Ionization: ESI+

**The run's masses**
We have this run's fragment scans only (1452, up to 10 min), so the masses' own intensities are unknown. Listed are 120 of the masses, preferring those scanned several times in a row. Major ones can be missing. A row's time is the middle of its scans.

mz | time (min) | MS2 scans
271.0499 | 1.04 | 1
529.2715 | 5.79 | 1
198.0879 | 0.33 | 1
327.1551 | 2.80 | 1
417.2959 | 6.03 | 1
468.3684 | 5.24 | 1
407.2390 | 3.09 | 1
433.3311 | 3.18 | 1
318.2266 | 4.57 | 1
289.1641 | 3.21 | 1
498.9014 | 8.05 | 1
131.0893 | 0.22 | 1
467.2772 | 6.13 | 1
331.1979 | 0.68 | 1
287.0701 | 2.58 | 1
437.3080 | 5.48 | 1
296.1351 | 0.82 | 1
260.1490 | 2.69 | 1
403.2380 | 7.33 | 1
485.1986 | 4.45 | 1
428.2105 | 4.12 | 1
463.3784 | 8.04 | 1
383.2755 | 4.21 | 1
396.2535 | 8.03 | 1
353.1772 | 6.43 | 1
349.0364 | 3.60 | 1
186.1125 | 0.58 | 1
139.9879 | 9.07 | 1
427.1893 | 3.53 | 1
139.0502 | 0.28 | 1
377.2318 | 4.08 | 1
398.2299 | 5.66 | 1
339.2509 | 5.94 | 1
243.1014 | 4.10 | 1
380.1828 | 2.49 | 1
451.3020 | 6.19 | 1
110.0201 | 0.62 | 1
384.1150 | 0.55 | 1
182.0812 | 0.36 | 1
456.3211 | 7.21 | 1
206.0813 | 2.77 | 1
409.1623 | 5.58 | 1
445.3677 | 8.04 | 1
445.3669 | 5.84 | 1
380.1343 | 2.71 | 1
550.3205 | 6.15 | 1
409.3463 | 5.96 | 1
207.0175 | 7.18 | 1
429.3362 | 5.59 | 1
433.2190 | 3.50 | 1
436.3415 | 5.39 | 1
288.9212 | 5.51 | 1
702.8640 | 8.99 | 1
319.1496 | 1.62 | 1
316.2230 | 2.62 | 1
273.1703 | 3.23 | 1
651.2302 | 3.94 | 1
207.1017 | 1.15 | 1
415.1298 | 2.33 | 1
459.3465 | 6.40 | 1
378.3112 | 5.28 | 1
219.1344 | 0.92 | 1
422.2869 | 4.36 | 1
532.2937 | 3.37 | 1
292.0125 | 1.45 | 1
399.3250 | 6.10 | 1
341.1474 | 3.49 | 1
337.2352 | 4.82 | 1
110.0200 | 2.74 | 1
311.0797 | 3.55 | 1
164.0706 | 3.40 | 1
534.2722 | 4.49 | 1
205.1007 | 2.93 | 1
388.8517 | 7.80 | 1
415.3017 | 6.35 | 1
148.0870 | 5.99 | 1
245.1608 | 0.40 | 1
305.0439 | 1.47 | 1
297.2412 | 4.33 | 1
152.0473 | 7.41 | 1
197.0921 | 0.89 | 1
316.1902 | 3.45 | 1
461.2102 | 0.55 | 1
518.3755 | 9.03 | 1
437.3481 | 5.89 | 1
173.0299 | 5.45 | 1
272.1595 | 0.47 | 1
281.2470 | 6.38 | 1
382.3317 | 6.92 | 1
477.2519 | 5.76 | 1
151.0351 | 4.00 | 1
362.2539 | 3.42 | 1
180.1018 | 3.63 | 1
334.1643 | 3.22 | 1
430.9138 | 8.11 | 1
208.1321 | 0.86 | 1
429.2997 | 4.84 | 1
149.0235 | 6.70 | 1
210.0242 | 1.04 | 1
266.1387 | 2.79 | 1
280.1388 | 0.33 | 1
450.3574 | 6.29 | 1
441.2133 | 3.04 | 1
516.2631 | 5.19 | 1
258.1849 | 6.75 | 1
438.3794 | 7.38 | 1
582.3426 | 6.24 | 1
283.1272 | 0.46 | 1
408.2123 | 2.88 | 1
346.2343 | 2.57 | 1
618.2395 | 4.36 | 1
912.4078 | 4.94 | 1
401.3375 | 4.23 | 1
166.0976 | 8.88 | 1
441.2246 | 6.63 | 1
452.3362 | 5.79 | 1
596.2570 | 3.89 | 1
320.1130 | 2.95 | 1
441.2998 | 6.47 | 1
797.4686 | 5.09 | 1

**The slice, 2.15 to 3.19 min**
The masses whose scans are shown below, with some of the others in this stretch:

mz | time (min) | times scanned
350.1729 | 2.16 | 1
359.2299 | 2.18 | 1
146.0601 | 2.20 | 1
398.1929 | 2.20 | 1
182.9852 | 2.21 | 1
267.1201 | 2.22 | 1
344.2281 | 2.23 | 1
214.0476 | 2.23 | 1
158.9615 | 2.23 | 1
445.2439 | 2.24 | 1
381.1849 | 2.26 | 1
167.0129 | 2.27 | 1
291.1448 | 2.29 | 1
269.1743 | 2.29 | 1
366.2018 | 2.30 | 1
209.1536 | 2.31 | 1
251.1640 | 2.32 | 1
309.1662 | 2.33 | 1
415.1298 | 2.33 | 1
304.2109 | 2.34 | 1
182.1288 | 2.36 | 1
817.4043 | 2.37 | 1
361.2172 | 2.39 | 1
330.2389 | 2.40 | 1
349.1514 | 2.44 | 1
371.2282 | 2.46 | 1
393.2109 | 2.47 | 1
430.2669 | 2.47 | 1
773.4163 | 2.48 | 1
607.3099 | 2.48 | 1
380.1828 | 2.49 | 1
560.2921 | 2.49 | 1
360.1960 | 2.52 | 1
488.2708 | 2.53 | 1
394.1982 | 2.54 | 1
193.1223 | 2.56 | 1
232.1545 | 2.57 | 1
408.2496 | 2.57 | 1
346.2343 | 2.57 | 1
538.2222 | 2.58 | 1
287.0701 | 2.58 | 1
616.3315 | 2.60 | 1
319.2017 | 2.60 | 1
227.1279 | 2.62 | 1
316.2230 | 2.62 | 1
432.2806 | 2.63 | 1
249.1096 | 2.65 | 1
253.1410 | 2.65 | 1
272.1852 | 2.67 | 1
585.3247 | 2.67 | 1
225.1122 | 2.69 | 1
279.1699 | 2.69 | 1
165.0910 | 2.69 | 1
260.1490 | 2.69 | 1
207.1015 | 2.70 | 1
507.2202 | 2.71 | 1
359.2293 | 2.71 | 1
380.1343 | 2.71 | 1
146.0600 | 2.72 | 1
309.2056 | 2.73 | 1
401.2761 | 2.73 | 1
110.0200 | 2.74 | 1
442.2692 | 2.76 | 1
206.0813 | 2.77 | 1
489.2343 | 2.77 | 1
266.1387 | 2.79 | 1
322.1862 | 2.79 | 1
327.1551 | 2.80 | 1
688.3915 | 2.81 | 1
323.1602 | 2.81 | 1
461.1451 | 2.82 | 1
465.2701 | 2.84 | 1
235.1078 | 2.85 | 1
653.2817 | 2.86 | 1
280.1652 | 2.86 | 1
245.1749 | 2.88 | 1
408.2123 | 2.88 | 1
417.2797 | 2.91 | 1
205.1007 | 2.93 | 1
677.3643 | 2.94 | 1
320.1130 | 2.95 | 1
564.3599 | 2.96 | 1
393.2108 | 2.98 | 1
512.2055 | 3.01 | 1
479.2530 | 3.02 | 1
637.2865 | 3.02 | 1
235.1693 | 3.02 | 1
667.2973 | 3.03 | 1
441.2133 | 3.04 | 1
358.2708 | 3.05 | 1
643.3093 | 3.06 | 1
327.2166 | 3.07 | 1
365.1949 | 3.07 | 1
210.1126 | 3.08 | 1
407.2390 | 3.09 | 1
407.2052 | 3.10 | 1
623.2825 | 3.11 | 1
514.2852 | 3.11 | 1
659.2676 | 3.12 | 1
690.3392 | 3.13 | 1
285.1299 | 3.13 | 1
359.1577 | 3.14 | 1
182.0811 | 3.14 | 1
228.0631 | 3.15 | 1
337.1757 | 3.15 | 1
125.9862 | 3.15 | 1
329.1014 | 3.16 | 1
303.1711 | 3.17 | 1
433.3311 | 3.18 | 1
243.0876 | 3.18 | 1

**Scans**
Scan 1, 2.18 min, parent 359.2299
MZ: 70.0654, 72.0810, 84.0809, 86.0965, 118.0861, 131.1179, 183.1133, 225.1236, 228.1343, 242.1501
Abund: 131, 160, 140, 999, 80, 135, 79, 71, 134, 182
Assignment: [M+H]+ of C16H30N4O5; a weak lead is Ile-Gln-Val, CCC(C)C(N)C(=O)NC(CCC(N)=O)C(=O)NC(C(=O)O)C(C)C or something close to it. Confidence 0.52. Class: Carboxylic acids and derivatives.
Structure candidates for C16H30N4O5 [M+H]+, most likely first:
- Ile-Gln-Val, CCC(C)C(N)C(=O)NC(CCC(N)=O)C(=O)NC(C(=O)O)C(C)C: 0.38
- Leu-Gln-Val, CC(C)CC(N)C(=O)NC(CCC(N)=O)C(=O)NC(C(=O)O)C(C)C: 0.11
- none of these: 0.51

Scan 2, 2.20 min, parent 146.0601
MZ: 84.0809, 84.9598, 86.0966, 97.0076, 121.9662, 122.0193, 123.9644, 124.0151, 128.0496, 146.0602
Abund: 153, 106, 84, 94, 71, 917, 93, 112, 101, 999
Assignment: Mass differences fit H2O to 128.0496. Best ion formula, uncertain: C9H8NO+. Much of the strong signal is not assigned to this ion.

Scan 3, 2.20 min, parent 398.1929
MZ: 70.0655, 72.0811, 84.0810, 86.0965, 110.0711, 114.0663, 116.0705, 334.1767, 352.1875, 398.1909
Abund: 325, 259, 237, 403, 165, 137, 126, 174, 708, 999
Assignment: Mass differences fit CH2O2 to 352.1875, CH2O2 + H2O to 334.1767. Best ion formula, uncertain: C18H28N3O7+. Confidence 0.72.

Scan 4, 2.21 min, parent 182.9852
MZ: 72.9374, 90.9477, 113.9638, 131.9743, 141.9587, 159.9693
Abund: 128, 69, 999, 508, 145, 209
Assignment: Reads as inorganic or metal-containing ion. Confidence 0.80.

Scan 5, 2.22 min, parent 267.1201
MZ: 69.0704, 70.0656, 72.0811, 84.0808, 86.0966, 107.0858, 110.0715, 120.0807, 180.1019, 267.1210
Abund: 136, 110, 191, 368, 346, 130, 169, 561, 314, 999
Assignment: Low-mass fragments fit 120.0807 C8H10N+, 86.0966 C5H12N+, 84.0808 C5H10N+, 72.0811 C4H10N+, 69.0704 C5H9+.

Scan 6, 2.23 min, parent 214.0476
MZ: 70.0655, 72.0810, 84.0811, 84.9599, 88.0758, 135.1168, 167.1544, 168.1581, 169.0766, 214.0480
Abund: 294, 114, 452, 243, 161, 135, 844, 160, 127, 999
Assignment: Best ion formula, uncertain: C10H9NNaO3+. This ion alone may not settle the call.

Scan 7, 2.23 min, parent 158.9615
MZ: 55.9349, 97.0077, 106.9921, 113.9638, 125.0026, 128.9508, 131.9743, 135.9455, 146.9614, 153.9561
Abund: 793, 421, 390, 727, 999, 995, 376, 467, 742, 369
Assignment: Reads as salt cluster ion. Confidence 0.80.

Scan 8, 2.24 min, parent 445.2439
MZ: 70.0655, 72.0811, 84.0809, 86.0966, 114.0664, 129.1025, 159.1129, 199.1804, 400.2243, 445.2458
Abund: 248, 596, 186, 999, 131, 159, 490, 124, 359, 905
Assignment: Mass differences fit CH3NO to 400.2243. Low-mass fragments fit 129.1025 C6H13N2O+, 86.0966 C5H12N+, 84.0809 C5H10N+, 72.0811 C4H10N+, 70.0655 C4H8N+. Candidate ion formulas, none certain: C23H33N4O5+, score 0.27.

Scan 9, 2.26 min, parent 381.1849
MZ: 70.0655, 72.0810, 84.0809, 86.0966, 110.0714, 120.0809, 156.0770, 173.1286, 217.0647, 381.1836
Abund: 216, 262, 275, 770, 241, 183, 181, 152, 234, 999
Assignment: Low-mass fragments fit 120.0809 C8H10N+, 86.0966 C5H12N+, 84.0809 C5H10N+, 72.0810 C4H10N+, 70.0655 C4H8N+.

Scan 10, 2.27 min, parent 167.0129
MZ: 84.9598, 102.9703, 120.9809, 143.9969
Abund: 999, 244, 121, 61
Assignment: Reads as inorganic or metal-containing ion. Confidence 0.80.

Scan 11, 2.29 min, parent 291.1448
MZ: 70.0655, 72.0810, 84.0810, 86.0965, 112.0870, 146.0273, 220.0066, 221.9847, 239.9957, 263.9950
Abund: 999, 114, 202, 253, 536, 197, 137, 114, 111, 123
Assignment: Best ion formula, uncertain: C14H19N4O3+. The call may need more than this one scan. Confidence 0.65.
Structure candidates for C14H18N4O3 [M+H]+, most likely first:
- N=C(N)NCC(O)CC(=O)NC(=O)C=Cc1ccccc1 (in silico): 0.13
- none of these: 0.87

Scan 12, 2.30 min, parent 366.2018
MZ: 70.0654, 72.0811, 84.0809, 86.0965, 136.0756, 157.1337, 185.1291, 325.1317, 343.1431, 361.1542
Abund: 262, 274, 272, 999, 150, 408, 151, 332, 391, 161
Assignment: C18H28N3O5+; most likely C18H27N3O5 as [M+H]+. No structure assigned. Confidence 0.92. Class: Polypeptides.
Structure candidates for C18H27N3O5 [M+H]+, most likely first:
- Ile-Ala-Tyr, CCC(C)C(N)C(=O)NC(C)C(=O)NC(Cc1ccc(O)cc1)C(=O)O: 0.17
- Ala-Ile-Tyr, CCC(C)C(NC(=O)C(C)N)C(=O)NC(Cc1ccc(O)cc1)C(=O)O: 0.10
- Leu-Ala-Tyr, CC(C)CC(N)C(=O)NC(C)C(=O)NC(Cc1ccc(O)cc1)C(=O)O: 0.06
- none of these: 0.67

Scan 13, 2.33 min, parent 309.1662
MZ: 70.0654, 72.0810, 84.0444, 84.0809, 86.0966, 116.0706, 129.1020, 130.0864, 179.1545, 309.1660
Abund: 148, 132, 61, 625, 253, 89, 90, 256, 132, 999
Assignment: Mass differences fit C6H12O6 to 129.1020. Low-mass fragments fit 130.0864 C6H12NO2+, 86.0966 C5H12N+, 84.0809 C5H10N+, 72.0810 C4H10N+, 70.0654 C4H8N+. Candidate ion formulas, none certain: C12H25N2O7+, score 0.63. If right, neutral C12H24N2O7, [M+H]+.

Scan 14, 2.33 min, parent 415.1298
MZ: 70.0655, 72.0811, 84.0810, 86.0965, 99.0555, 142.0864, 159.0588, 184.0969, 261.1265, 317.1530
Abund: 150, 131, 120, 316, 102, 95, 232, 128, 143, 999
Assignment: Mass differences fit H3PO4 to 317.1530. Likely CCC(=O)SCCNC(=O)CCNC(=O)C(O)C(C)(C)COP(=O)(O)O (C14H27N2O8PS, [M+H]+). Confidence 0.75. Class: Carboxylic acids and derivatives.
Structure candidates for C14H27N2O8PS [M+H]+, most likely first:
- CCC(=O)SCCNC(=O)CCNC(=O)C(O)C(C)(C)COP(=O)(O)O: 0.75
- none of these: 0.25

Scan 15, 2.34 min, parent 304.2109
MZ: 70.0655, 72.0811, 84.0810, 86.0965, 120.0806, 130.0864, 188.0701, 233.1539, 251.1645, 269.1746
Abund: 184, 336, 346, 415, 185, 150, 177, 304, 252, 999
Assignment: Mass differences fit H2O + NH3 to 269.1746. Best ion formula, uncertain: C15H30NO5+. Confidence 0.50.

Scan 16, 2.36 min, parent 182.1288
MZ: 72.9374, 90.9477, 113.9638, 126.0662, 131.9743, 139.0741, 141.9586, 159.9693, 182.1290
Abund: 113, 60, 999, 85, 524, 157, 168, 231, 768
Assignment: Best ion formula, uncertain: C9H16N3O+. The call may need more than this one scan. Much of the strong signal is not assigned to this ion.

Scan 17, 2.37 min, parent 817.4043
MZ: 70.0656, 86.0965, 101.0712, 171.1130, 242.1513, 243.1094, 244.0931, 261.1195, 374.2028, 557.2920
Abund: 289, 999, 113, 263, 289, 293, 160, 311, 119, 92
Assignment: Low-mass fragments fit 101.0712 C4H9N2O+, 86.0965 C5H12N+, 70.0656 C4H8N+.

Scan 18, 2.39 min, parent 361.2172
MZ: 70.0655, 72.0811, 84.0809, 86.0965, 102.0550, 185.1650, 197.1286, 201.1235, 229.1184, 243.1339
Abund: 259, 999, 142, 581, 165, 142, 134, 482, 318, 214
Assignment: Low-mass fragments fit 102.0550 C4H8NO2+, 86.0965 C5H12N+, 84.0809 C5H10N+, 72.0811 C4H10N+, 70.0655 C4H8N+.

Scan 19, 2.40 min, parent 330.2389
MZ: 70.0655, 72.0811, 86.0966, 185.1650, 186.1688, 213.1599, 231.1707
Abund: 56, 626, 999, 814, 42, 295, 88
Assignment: C16H32N3O4+; most likely C16H31N3O4 as [M+H]+. No structure assigned. Confidence 1.00. Class: Polypeptides.
Structure candidates for C16H31N3O4 [M+H]+, most likely first:
- Leu-Val-Val, CC(C)CC(N)C(=O)NC(C(=O)NC(C(=O)O)C(C)C)C(C)C: 0.11
- Ile-Val-Val, CCC(C)C(N)C(=O)NC(C(=O)NC(C(=O)O)C(C)C)C(C)C: 0.05
- Val-Ile-Val, CCC(C)C(NC(=O)C(N)C(C)C)C(=O)NC(C(=O)O)C(C)C: 0.05
- Val-Leu-Val, CC(C)CC(NC(=O)C(N)C(C)C)C(=O)NC(C(=O)O)C(C)C: 0.03
- none of these: 0.76

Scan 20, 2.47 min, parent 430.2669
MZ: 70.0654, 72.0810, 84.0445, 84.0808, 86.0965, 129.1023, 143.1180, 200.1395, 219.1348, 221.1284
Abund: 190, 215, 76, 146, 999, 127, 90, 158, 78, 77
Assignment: C19H36N5O6+; most likely C19H35N5O6 as [M+H]+. No structure assigned. A better scan would help confirm this. Confidence 0.91.

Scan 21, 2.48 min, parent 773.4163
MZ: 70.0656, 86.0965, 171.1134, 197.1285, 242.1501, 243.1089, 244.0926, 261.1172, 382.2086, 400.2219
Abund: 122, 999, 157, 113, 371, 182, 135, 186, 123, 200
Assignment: Best ion formula, uncertain: C32H57N10O12+. Confidence 0.52.

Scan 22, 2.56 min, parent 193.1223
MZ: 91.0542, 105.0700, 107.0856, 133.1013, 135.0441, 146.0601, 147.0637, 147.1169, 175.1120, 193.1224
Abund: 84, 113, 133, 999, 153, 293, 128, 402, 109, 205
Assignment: Mass differences fit H2O to 175.1120, CH2O2 to 147.1169, C2H4O2 to 133.1013. Likely Jasmonic acid, CCC=CCC1C(=O)CCC1CC(=O)O (C12H18O3, [M+H-H2O]+). Confidence 0.74.
Structure candidates for C12H18O3 [M+H-H2O]+, most likely first:
- Jasmonic acid, CCC=CCC1C(=O)CCC1CC(=O)O: 0.74
- none of these: 0.26

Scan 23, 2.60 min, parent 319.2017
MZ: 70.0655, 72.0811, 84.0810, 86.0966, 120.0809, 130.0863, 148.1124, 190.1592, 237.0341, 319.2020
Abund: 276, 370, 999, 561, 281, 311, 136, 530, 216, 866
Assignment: Mass differences fit C5H7NO3 to 190.1592. Low-mass fragments fit 120.0809 C8H10N+, 86.0966 C5H12N+, 84.0810 C5H10N+, 72.0811 C4H10N+, 70.0655 C4H8N+. Candidate ion formulas, none certain: C18H27N2O3+, score 0.51. If right, neutral C18H26N2O3, [M+H]+.

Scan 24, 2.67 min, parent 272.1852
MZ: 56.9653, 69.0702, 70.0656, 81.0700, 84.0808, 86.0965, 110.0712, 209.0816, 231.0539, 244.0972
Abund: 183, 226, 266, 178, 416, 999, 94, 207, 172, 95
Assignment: Best ion formula, uncertain: C14H26NO4+. Confidence 0.68.

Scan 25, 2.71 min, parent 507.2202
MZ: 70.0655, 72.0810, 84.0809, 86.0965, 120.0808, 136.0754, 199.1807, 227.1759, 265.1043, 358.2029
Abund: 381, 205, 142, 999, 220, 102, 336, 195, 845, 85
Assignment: Low-mass fragments fit 120.0808 C8H10N+, 86.0965 C5H12N+, 84.0809 C5H10N+, 72.0810 C4H10N+, 70.0655 C4H8N+.

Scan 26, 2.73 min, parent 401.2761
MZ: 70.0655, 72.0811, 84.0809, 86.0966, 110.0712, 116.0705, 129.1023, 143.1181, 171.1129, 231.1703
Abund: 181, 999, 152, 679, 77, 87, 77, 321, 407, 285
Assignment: [M+H]+ of C19H36N4O5; a weak lead is CCC(C)C(NC(=O)C(NC(=O)C(C)NC(=O)C(N)C(C)C)C(C)C)C(=O)O or something close to it. Confidence 0.51.

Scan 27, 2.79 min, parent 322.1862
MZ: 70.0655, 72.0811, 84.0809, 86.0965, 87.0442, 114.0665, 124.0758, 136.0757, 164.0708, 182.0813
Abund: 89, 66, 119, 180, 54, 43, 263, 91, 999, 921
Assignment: Low-mass fragments fit 87.0442 C4H7O2+, 86.0965 C5H12N+, 84.0809 C5H10N+, 72.0811 C4H10N+, 70.0655 C4H8N+. Candidate ion formulas, none certain: C14H28NO7+, score 0.23.

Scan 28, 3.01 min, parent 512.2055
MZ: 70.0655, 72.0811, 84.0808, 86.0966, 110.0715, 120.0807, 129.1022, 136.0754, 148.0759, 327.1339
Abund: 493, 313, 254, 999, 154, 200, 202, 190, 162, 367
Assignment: Best ion formula, uncertain: C26H30N3O8+. A better scan would help confirm this. Confidence 0.64.

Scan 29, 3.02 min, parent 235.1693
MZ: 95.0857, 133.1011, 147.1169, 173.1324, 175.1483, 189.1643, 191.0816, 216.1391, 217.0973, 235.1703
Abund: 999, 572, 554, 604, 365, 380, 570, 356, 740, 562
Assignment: Mass differences fit CH2O2 to 189.1643, C2H4O2 to 175.1483. Low-mass fragments fit 173.1324 C13H17+, 147.1169 C11H15+, 133.1011 C10H13+, 95.0857 C7H11+.

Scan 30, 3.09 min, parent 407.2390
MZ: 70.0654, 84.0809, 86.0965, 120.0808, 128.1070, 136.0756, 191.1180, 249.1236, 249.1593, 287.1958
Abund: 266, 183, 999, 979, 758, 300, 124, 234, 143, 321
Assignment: Low-mass fragments fit 120.0808 C8H10N+, 86.0965 C5H12N+, 84.0809 C5H10N+, 70.0654 C4H8N+.

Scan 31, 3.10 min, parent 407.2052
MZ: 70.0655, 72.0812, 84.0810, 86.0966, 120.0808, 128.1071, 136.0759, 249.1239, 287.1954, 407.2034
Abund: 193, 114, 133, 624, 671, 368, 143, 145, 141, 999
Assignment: Low-mass fragments fit 136.0759 C8H10NO+, 120.0808 C8H10N+, 86.0966 C5H12N+, 84.0810 C5H10N+, 70.0655 C4H8N+.

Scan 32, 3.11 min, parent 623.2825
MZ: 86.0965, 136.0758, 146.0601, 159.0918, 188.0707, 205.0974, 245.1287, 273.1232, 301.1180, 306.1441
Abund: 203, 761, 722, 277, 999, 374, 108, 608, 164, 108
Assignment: Best ion formula, uncertain: C31H39N6O8+. Confidence 0.76.

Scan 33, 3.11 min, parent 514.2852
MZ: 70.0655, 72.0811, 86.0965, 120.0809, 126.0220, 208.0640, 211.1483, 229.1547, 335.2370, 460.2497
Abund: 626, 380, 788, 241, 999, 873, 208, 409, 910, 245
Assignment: Ion formula C26H44NO7S+; adduct and structure open. Confidence 0.94. Class: Steroids and steroid derivatives. A better scan would help confirm this.

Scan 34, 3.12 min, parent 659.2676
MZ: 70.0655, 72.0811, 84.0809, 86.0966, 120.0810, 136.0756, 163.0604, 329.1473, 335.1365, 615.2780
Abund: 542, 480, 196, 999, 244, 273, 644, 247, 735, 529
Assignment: Mass differences fit CO2 to 615.2780. Best ion formula, uncertain: C33H40N4NaO9+. This ion alone may not settle the call. Confidence 0.68.

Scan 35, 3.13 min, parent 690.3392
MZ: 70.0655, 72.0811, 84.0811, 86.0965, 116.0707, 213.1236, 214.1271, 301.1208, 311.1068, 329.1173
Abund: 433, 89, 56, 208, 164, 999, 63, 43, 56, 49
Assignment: C30H52N5O11S+; most likely C30H51N5O11S as [M+H]+. No structure assigned. Confidence 0.89.
Structure candidates for C30H51N5O11S [M+H]+, most likely first:
- CSCCC(NCC(=O)C(O)C(O)C(O)CO)C(=O)NC(C)C(=O)NC(CC(C)C)C(=O)N1CCCC1C(=O)N1CCCC1C(=O)O (in silico): 0.20
- none of these: 0.80

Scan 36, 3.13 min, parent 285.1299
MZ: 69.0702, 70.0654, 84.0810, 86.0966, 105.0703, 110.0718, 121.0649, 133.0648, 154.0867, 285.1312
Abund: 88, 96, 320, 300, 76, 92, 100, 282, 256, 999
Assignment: Low-mass fragments fit 121.0649 C8H9O+, 105.0703 C8H9+, 84.0810 C5H10N+, 70.0654 C4H8N+, 69.0702 C5H9+.

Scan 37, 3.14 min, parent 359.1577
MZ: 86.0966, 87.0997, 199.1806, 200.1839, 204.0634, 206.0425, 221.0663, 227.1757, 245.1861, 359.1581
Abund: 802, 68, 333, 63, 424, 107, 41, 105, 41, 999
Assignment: C17H24N2NaO5+; most likely C17H24N2O5 as [M+Na]+. No structure assigned. Confidence 0.79.

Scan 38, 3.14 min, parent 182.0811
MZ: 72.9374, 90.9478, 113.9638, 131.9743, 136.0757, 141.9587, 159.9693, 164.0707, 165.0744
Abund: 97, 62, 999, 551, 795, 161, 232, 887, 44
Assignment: Mass differences fit H2O to 164.0707, CH2O2 to 136.0757. Best ion formula, uncertain: C9H12NO3+. Much of the strong signal is not assigned to this ion.

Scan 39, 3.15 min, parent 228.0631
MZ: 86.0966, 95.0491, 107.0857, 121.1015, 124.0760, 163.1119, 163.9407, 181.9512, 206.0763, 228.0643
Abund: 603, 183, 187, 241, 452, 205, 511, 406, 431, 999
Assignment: Reads as inorganic or metal-containing ion. A better scan would help confirm this. Confidence 0.78.

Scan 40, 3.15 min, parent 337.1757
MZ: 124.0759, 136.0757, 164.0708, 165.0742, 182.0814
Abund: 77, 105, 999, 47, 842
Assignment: Comes out with scan 37, and the two masses fit one molecule, C17H24N2O5, as [M+Na]+ there and [M+H]+ here. Without that clue: Best ion formula, uncertain: C20H26NaO3+. This ion alone may not settle the call. Much of the strong signal is not assigned to this ion.

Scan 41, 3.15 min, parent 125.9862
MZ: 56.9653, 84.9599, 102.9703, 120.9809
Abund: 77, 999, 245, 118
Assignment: Probably not a sample metabolite as such: calcium adduct ion, CaC3H4NO2+. Confidence 0.65.

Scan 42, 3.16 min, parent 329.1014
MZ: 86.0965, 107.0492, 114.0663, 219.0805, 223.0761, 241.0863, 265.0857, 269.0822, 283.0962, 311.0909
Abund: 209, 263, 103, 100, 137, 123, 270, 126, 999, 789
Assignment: Mass differences fit H2O to 311.0909, CH2O2 to 283.0962, CH2O2 + H2O to 265.0857. Low-mass fragments fit 86.0965 C5H12N+.

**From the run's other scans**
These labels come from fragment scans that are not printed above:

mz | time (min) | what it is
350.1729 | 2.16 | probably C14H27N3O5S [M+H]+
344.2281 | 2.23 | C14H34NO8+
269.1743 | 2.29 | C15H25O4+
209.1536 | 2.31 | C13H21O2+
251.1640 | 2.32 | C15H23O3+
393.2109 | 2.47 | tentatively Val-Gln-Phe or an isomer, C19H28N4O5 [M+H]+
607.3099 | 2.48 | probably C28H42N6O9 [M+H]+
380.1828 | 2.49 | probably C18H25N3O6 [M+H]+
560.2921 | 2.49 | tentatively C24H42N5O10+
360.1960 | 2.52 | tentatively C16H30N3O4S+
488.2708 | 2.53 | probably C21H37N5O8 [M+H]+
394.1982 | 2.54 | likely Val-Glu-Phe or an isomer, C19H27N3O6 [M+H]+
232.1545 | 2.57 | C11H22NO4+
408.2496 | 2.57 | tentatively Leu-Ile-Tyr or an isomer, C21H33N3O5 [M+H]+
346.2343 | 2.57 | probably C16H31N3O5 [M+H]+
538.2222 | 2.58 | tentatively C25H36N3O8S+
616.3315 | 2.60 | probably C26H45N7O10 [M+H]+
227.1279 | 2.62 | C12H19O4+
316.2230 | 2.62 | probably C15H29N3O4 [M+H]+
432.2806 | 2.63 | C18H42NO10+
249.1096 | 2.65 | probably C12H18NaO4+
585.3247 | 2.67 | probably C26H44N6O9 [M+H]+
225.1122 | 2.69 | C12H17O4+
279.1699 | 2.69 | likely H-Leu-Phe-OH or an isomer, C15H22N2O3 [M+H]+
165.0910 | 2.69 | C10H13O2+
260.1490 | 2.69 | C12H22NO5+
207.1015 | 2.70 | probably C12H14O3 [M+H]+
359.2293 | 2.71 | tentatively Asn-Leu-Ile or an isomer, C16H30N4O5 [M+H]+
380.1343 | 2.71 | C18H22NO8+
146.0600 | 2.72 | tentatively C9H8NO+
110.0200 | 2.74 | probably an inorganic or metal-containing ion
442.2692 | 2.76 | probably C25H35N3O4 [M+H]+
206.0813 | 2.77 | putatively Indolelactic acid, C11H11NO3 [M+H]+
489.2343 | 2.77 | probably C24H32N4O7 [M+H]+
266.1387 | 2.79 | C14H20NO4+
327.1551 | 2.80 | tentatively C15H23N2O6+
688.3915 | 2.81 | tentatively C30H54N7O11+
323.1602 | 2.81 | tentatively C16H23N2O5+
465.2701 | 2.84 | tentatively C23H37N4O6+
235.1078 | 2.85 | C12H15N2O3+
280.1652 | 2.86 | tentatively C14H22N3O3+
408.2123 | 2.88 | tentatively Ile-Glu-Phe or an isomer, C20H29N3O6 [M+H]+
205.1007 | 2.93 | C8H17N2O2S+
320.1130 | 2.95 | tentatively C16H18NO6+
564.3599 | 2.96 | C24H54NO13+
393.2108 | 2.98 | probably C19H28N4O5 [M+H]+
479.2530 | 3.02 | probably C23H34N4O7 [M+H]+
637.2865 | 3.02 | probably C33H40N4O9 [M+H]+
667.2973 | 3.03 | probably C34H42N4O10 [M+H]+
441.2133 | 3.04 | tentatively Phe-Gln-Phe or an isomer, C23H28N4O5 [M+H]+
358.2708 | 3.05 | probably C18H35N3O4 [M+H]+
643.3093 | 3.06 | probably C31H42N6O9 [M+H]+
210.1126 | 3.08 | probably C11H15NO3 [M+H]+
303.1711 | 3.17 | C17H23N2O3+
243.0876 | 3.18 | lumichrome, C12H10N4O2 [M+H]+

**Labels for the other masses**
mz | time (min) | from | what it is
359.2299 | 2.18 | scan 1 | tentatively Ile-Gln-Val or an isomer, C16H30N4O5 [M+H]+
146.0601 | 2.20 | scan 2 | tentatively C9H8NO+ (the spectrum may be mixed)
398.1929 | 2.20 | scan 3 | tentatively C18H28N3O7+
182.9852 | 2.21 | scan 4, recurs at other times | probably an inorganic or metal-containing ion (perhaps background, or a peak's tail)
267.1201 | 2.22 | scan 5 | unassigned
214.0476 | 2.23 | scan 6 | tentatively C10H9NNaO3+
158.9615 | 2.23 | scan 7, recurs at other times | probably a salt cluster ion (perhaps background, or a peak's tail)
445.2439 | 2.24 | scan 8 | unassigned
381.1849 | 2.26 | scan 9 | unassigned
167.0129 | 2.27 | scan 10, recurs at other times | probably an inorganic or metal-containing ion (perhaps background, or a peak's tail)
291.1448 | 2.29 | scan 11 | tentatively C14H19N4O3+
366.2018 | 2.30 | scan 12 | probably C18H27N3O5 [M+H]+
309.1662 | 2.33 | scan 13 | unassigned
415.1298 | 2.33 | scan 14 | likely CCC(=O)SCCNC(=O)CCNC(=O)C(O)C(C)(C)COP(=O)(O)O, C14H27N2O8PS [M+H]+
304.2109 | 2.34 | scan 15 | tentatively C15H30NO5+
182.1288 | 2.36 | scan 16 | tentatively C9H16N3O+ (the spectrum may be mixed)
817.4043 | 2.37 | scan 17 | unassigned
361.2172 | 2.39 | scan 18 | unassigned
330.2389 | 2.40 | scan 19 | probably C16H31N3O4 [M+H]+
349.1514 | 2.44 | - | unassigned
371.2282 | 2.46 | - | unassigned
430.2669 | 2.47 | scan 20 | probably C19H35N5O6 [M+H]+
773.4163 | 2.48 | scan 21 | tentatively C32H57N10O12+
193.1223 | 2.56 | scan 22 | likely Jasmonic acid, C12H18O3 [M+H-H2O]+
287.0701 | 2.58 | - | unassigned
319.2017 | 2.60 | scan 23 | unassigned
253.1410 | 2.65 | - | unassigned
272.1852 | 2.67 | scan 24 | tentatively C14H26NO4+
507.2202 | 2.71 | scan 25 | unassigned
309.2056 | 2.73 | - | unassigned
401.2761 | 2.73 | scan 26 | tentatively CCC(C)C(NC(=O)C(NC(=O)C(C)NC(=O)C(N)C(C)C)C(C)C)C(=O)O or an isomer, C19H36N4O5 [M+H]+
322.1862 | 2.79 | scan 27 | unassigned
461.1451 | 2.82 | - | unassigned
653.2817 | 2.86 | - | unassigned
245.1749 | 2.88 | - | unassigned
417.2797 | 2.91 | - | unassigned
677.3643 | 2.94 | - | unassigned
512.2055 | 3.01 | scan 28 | tentatively C26H30N3O8+
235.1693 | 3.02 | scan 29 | unassigned
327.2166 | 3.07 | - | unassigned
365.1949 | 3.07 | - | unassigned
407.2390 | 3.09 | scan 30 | unassigned
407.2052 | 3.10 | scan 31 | unassigned
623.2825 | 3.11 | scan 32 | tentatively C31H39N6O8+
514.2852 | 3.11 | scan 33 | probably C26H44NO7S+
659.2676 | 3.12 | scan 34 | tentatively C33H40N4NaO9+
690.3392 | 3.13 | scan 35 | probably C30H51N5O11S [M+H]+
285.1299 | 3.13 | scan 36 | unassigned
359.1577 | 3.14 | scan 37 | probably C17H24N2O5 [M+Na]+
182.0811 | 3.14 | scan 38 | tentatively C9H12NO3+ (the spectrum may be mixed)
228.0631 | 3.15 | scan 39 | probably an inorganic or metal-containing ion
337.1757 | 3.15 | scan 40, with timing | tentatively C20H26NaO3+ (the spectrum may be mixed), though it may just be [M+H]+ of the molecule that gives 359.1577 (C17H24N2O5)
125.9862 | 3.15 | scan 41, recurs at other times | probably a calcium adduct ion (perhaps background, or a peak's tail)
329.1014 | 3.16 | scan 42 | unassigned
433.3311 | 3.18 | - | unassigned